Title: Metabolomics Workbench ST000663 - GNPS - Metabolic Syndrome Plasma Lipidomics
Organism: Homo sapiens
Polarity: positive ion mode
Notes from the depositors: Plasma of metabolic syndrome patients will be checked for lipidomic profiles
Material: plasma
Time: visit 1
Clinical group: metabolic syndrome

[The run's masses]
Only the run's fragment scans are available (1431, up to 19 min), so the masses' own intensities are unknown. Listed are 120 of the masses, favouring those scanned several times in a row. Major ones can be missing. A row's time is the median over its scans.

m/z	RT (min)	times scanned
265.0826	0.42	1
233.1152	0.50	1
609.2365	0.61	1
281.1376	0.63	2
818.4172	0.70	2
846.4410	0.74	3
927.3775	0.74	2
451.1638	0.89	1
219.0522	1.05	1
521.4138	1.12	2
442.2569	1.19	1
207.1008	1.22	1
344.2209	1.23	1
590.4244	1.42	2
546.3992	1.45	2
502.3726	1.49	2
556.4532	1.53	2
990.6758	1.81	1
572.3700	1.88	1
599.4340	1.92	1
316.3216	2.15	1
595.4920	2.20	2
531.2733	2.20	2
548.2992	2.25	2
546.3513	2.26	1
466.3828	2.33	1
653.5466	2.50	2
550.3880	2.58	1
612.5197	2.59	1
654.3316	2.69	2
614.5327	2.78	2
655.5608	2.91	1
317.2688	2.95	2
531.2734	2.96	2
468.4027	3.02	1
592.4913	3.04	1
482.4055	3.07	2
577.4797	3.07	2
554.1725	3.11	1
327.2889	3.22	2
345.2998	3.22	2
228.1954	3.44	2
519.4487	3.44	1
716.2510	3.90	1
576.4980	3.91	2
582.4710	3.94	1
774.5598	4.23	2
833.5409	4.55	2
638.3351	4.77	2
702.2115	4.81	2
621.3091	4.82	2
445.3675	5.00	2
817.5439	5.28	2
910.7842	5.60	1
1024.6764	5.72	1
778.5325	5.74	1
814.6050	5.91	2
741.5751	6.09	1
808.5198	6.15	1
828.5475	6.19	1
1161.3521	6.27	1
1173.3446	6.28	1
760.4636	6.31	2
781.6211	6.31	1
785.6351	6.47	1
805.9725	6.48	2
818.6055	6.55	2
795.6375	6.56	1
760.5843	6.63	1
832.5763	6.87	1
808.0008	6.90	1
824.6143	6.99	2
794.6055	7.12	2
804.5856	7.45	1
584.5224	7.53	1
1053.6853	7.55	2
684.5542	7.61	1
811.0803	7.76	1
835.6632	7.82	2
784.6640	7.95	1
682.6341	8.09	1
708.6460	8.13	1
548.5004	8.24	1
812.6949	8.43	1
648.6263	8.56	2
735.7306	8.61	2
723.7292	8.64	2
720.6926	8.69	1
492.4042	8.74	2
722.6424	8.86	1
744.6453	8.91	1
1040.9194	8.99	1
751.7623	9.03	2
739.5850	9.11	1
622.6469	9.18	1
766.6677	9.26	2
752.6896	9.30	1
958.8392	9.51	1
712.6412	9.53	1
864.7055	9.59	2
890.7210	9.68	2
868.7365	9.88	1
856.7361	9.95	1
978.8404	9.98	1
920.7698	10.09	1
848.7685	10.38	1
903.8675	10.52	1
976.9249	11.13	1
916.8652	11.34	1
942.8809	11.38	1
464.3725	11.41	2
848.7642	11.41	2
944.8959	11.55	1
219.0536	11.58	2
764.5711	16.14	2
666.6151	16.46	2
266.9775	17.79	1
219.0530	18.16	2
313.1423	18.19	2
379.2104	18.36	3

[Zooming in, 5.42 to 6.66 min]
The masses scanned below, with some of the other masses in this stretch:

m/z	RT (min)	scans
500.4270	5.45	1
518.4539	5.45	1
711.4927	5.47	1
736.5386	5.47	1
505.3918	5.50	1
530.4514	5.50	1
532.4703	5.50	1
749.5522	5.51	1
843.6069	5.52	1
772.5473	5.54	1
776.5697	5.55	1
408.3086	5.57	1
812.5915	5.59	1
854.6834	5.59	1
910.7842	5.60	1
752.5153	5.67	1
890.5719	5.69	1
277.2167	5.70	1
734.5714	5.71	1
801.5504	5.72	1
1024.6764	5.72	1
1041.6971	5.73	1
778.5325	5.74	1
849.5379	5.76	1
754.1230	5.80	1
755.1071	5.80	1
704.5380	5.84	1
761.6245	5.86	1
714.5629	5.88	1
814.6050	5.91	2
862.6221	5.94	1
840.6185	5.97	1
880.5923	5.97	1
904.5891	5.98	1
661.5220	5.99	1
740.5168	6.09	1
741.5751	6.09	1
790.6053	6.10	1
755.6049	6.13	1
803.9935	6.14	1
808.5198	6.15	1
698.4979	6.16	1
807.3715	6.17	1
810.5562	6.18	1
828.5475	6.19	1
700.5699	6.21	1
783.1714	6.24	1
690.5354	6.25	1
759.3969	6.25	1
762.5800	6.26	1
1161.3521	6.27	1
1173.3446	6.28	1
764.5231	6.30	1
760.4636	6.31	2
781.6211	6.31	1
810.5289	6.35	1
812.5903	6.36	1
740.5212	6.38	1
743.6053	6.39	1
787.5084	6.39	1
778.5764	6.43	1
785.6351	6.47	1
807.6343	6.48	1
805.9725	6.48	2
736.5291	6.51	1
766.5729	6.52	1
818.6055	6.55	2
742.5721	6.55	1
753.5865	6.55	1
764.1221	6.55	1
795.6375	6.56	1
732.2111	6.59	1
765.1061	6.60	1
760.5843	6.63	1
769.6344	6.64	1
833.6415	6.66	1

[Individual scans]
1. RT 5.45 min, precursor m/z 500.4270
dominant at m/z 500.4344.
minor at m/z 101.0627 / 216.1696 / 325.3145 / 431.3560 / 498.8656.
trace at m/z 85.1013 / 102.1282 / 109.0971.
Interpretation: Fragments with one fitting formula: 102.1282 C6H16N+, 85.1013 C6H13+. Formula: undetermined. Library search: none.

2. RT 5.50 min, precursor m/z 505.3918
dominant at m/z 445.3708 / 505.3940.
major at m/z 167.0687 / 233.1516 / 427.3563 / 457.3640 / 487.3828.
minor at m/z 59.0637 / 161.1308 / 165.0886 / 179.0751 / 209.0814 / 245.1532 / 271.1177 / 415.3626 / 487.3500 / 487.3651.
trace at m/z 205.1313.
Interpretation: Mass differences fit H2O to 487.3828, C2H4O2 to 445.3708. Formula: undetermined. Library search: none.

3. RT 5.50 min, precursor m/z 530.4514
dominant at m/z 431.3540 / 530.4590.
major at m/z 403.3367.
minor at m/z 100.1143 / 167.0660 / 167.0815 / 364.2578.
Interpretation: Best ion formula, uncertain: C34H60NO3+. This scan alone may not settle the call.
Assigned peaks:
m/z 530.4590 C34H60NO3+ (precursor)
m/z 431.3540 C28H47O3+

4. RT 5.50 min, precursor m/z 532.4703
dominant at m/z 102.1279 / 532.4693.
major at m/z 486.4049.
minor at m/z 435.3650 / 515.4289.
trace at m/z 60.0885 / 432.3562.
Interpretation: Fragments with one fitting formula: 102.1279 C6H16N+. Ranked ion formulas (unconfirmed): C34H62NO3+, score 0.41. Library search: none.

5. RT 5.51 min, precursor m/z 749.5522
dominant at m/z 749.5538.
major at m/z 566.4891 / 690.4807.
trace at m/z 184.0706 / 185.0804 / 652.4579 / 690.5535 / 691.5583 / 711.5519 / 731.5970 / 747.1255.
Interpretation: Ion C41H79N2NaO6P+, likely [M+Na]+ of C41H79N2O6P; structure open. Likely class: Sphingolipids.
Assigned peaks:
m/z 749.5538 C41H79N2NaO6P+ (precursor)
m/z 690.4807 C38H70NNaO6P+

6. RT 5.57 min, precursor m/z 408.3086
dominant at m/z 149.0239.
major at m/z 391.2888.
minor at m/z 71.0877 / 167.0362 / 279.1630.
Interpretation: Ion C24H42NO4+, likely [M+NH4]+ of C24H38O4; structure open. Likely class: Benzene and substituted derivatives.
Assigned peaks:
m/z 149.0239 C8H5O3+

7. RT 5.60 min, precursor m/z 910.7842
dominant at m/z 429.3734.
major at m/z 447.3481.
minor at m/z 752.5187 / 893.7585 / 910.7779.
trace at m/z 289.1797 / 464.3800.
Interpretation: Ion C58H104NO6+, likely [2M+NH4]+ of C29H50O3; structure open. This ion alone may not settle the call.
Assigned peaks:
m/z 910.7779 C58H104NO6+ (precursor)
m/z 893.7585 C58H101O6+
m/z 447.3481 C28H47O4+
m/z 429.3734 C29H49O2+

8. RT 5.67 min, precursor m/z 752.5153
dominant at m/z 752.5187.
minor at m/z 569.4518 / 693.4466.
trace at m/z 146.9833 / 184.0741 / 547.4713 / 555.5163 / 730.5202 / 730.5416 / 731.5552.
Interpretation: Ion C40H76NNaO8P+, likely [M+Na]+ of C40H76NO8P; structure open. Likely class: Glycerophospholipids.
Assigned peaks:
m/z 752.5187 C40H76NNaO8P+ (precursor)
m/z 693.4466 C37H67NaO8P+

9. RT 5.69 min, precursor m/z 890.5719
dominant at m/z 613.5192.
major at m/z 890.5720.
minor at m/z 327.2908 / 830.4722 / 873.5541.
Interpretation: Fragments are those of a phosphatidylinositol. Mass fits PI 37:4, C46H81O13P, as [M+NH4]+. Sum composition; the individual chains are not resolved.
Assigned peaks:
m/z 890.5720 C46H85NO13P+ (precursor)
m/z 873.5541 C46H82O13P+
m/z 613.5192 C40H69O4+
m/z 327.2908 C20H39O3+

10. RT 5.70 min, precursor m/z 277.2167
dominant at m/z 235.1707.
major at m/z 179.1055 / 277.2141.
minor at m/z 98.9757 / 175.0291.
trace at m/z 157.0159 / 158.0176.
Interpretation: Mass differences fit C3H6 to 235.1707. Ranked ion formulas (unconfirmed): C18H29O2+, score 0.20. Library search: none.

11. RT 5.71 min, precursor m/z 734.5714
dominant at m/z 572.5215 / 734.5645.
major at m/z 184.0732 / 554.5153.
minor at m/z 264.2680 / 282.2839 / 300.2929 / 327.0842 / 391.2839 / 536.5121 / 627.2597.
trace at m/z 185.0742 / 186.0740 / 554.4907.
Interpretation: Tentative: HexCer 34:0;O4 (C40H79NO10, [M+H]+). Sum composition; the individual chains are not resolved. Compound class: hexosylceramide.
Assigned peaks:
m/z 572.5215 C38H68O3+•
m/z 554.5153 C34H68NO4+
m/z 264.2680 C18H34N+

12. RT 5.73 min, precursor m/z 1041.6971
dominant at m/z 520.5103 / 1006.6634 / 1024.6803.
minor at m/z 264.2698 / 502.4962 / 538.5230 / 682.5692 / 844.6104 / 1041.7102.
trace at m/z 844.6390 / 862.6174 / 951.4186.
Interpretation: Ion C52H101N2O18+, likely [M+NH4]+ of C52H97NO18; structure open. Likely class: Sphingolipids.
Assigned peaks:
m/z 1041.7102 C52H101N2O18+ (precursor)
m/z 1024.6803 C52H98NO18+
m/z 1006.6634 C52H96NO17+
m/z 502.4962 C34H64NO+
m/z 264.2698 C18H34N+

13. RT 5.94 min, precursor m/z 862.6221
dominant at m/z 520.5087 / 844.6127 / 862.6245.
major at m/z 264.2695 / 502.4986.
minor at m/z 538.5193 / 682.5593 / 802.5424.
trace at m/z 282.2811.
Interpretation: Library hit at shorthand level: Hex2Cer 18:1;O2/16:0 | C46H87NO13 | [M+H]+. Belongs to dihexosylceramide.
Assigned peaks:
m/z 862.6245 C46H88NO13+ (precursor)
m/z 844.6127 C46H86NO12+
m/z 682.5593 C40H76NO7+
m/z 538.5193 C34H68NO3+
m/z 520.5087 C34H66NO2+
m/z 282.2811 C18H36NO+
m/z 264.2695 C18H34N+

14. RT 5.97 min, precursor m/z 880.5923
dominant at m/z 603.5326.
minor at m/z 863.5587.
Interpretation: Fragments are those of a phosphatidylinositol. Mass fits PI 36:2, C45H83O13P, as [M+NH4]+.
Assigned peaks:
m/z 603.5326 C39H71O4+

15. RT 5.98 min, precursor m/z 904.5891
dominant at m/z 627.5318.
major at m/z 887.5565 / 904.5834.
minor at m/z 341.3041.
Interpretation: Ion C47H87NO13P+, likely [M+NH4]+ of C47H83O13P; structure open. Likely class: Glycerophospholipids.
Assigned peaks:
m/z 904.5834 C47H87NO13P+ (precursor)
m/z 341.3041 C21H41O3+

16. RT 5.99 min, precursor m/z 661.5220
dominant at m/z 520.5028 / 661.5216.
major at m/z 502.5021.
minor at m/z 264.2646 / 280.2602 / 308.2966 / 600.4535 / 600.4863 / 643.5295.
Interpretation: Formula: undetermined. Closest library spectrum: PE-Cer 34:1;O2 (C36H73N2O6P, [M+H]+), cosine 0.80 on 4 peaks; too weak to name it.

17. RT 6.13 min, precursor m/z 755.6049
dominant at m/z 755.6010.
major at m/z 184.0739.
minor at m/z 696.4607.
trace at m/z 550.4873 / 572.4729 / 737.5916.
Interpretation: Fragments are those of a sphingomyelin. Mass fits SM 38:3;O2, C43H83N2O6P, as [M+H]+.
Assigned peaks:
m/z 755.6010 C43H84N2O6P+ (precursor)
m/z 184.0739 C5H15NO4P+

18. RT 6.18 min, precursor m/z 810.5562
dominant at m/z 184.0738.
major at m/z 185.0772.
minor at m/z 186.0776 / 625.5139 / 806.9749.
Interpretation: Best ion formula, uncertain: C45H81NO9P+.
Assigned peaks:
m/z 184.0738 C5H15NO4P+

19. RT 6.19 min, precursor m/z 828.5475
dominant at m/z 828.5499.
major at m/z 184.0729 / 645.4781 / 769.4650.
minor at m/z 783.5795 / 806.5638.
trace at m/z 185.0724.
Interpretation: Best ion formula, uncertain: C46H80NNaO8P+. Likely class: Glycerophospholipids. This scan alone may not settle the call.

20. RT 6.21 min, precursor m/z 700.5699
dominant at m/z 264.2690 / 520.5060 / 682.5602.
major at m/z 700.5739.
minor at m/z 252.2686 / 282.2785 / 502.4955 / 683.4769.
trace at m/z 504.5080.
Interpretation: HexCer 18:1;O2/16:0, C40H77NO8, [M+H]+; hexosylceramide by its class-specific fragments.
Assigned peaks:
m/z 700.5739 C40H78NO8+ (precursor)
m/z 682.5602 C40H76NO7+
m/z 282.2785 C18H36NO+
m/z 264.2690 C18H34N+
m/z 252.2686 C17H34N+

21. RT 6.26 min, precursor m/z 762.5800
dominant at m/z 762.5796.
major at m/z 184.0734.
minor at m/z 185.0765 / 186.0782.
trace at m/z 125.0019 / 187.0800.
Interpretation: Best ion formula, uncertain: C43H82NNaO6P+. This ion alone may not settle the call.

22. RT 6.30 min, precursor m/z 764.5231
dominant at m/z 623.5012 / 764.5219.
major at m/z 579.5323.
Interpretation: Ion formula C43H75NO8P+; adduct and structure open.

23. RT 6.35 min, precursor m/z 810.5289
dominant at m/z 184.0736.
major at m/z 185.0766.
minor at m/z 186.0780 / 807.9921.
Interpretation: Ion formula C44H77NO10P+; adduct and structure open. Likely class: Glycerophospholipids.
Candidates, with the chance of each:
0.10 CCCCCCCCCCCCCCCC(=O)OCC(COP(=O)([O-])OCC[N+](C)(C)C)OC(=O)CCCC=CCC1C=CC(=O)C1=CC1OC1CCCCC as [M+H]+
0.09 CCCCCC(=O)C=CC=CCCCCCCCC(=O)OCC(COP(=O)(O)OCC[N+](C)(C)C)OC(=O)CCCCCCCCc1oc(CCC)c(C)c1C as [M+H]+
0.07 CCC=CCC(O)C=CC=CCCCCCCCC(=O)OC(COC(=O)CCCCCCCCc1oc(CCC)c(C)c1C)COP(=O)(O)OCC[N+](C)(C)C as [M+H]+
0.07 CCC=CCC=CC=CC(O)CCCCCCCC(=O)OC(COC(=O)CCCCCCCCc1oc(CCC)c(C)c1C)COP(=O)(O)OCC[N+](C)(C)C as [M+H]+
0.07 CCCCCC=CC=CC(=O)CCCCCCCC(=O)OCC(COP(=O)(O)OCC[N+](C)(C)C)OC(=O)CCCCCCCCc1oc(CCC)c(C)c1C as [M+H]+
0.60 none of these
Assigned peaks:
m/z 184.0736 C5H15NO4P+

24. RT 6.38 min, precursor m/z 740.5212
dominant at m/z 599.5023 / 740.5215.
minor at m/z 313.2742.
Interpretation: Ion formula C41H75NO8P+; adduct and structure open. Likely class: Glycerophospholipids.
Assigned peaks:
m/z 740.5215 C41H75NO8P+ (precursor)
m/z 599.5023 C39H67O4+
m/z 313.2742 C19H37O3+

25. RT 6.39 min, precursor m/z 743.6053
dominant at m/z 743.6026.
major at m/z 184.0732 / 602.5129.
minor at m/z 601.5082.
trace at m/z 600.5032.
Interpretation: Fragments are those of a sphingomyelin. Mass fits SM 37:2;O2, C42H83N2O6P, as [M+H]+.
Assigned peaks:
m/z 743.6026 C42H84N2O6P+ (precursor)
m/z 184.0732 C5H15NO4P+

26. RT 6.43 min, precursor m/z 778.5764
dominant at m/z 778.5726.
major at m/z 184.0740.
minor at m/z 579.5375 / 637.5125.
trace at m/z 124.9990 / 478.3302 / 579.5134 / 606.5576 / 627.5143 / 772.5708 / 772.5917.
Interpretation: Best ion formula, uncertain: C45H81NO7P+. This scan alone may not settle the call.
Assigned peaks:
m/z 778.5726 C45H81NO7P+ (precursor)
m/z 579.5375 C37H71O4+
m/z 478.3302 C24H49NO6P+
m/z 184.0740 C5H15NO4P+

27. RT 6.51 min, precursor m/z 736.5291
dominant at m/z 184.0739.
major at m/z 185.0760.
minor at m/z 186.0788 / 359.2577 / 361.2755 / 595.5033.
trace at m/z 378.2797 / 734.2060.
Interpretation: Best ion formula, uncertain: C42H75NO7P+. Likely class: Glycerophospholipids.
Assigned peaks:
m/z 361.2755 C23H37O3+
m/z 359.2577 C23H35O3+
m/z 184.0739 C5H15NO4P+

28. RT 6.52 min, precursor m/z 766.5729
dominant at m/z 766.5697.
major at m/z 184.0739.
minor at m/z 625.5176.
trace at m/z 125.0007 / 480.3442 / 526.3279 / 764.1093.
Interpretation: Lipid: PC O-36:5 (C44H80NO7P, [M+H]+).
Assigned peaks:
m/z 766.5697 C44H81NO7P+ (precursor)
m/z 526.3279 C28H49NO6P+
m/z 480.3442 C24H51NO6P+
m/z 184.0739 C5H15NO4P+

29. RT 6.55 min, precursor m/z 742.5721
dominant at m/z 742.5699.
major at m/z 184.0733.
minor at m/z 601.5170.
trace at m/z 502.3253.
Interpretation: ether phosphatidylcholine; PC O-34:3; C42H80NO7P; [M+H]+.
Assigned peaks:
m/z 742.5699 C42H81NO7P+ (precursor)
m/z 601.5170 C39H69O4+
m/z 184.0733 C5H15NO4P+

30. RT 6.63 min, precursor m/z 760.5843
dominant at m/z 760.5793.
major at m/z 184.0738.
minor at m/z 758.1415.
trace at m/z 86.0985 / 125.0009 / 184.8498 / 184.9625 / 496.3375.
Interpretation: Fragments are those of a phosphatidylcholine. Mass fits PC 34:1, C42H82NO8P, as [M+H]+.
Assigned peaks:
m/z 760.5793 C42H83NO8P+ (precursor)
m/z 184.0738 C5H15NO4P+
m/z 125.0009 C2H6O4P+

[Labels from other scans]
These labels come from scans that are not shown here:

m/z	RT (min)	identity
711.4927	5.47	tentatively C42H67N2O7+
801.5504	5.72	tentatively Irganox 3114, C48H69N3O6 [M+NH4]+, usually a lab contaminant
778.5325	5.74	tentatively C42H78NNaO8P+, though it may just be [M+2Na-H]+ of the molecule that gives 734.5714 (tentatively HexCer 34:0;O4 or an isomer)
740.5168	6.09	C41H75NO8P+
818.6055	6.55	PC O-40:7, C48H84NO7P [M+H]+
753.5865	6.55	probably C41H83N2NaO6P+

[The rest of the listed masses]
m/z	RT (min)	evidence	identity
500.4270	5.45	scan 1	unlabelled
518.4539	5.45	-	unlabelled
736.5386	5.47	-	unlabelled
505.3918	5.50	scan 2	unlabelled
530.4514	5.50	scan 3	tentatively C34H60NO3+
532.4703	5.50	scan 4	unlabelled
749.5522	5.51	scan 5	probably C41H79N2O6P [M+Na]+
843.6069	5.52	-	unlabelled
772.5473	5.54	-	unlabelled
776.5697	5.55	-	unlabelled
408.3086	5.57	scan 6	probably C24H38O4 [M+NH4]+
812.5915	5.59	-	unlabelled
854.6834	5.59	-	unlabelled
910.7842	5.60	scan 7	probably C29H50O3 [2M+NH4]+
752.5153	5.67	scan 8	probably C40H76NO8P [M+Na]+
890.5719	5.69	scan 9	PI 37:4, C46H81O13P [M+NH4]+
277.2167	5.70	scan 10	unlabelled
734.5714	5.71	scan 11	tentatively HexCer 34:0;O4 or an isomer, C40H79NO10 [M+H]+
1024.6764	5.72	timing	probably [M+H]+ of the molecule that gives 1041.6971 (C52H97NO18)
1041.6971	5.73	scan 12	probably C52H97NO18 [M+NH4]+
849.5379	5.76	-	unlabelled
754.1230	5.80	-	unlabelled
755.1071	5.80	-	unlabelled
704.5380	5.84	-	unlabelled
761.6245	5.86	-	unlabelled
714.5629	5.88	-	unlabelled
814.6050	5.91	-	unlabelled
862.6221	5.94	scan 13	putatively Hex2Cer 18:1;O2/16:0, C46H87NO13 [M+H]+
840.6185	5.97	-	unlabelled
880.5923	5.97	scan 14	PI 36:2, C45H83O13P [M+NH4]+
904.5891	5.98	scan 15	probably C47H83O13P [M+NH4]+
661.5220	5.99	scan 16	unlabelled
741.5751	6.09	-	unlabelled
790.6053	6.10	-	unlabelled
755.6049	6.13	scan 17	SM 38:3;O2, C43H83N2O6P [M+H]+
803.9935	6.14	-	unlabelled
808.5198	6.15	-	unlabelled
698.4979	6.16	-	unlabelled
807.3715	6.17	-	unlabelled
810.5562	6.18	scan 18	tentatively C45H81NO9P+
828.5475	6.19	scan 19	tentatively C46H80NNaO8P+
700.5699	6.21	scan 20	HexCer 18:1;O2/16:0, C40H77NO8 [M+H]+
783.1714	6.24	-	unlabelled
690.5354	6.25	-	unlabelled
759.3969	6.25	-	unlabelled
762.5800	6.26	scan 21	tentatively C43H82NNaO6P+
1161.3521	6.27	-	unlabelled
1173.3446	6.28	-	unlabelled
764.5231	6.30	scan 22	probably C43H75NO8P+
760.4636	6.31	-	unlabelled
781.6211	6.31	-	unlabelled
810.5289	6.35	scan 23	C44H77NO10P+
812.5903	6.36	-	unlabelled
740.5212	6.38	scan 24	C41H75NO8P+
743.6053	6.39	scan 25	SM 37:2;O2, C42H83N2O6P [M+H]+
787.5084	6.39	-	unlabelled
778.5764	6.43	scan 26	tentatively C45H81NO7P+
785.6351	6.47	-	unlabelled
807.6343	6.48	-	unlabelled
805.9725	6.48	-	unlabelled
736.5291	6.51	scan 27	tentatively C42H75NO7P+
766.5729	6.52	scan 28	PC O-36:5, C44H80NO7P [M+H]+
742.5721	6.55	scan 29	PC O-34:3, C42H80NO7P [M+H]+
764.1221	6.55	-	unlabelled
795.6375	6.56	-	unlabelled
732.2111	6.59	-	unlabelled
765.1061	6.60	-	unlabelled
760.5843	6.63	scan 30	PC 34:1, C42H82NO8P [M+H]+
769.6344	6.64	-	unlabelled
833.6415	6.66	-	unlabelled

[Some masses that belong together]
- At 5.73 min, 2 masses probably come from one molecule, C52H97NO18: 1041.6971 [M+NH4]+ and 1024.6764 [M+H]+.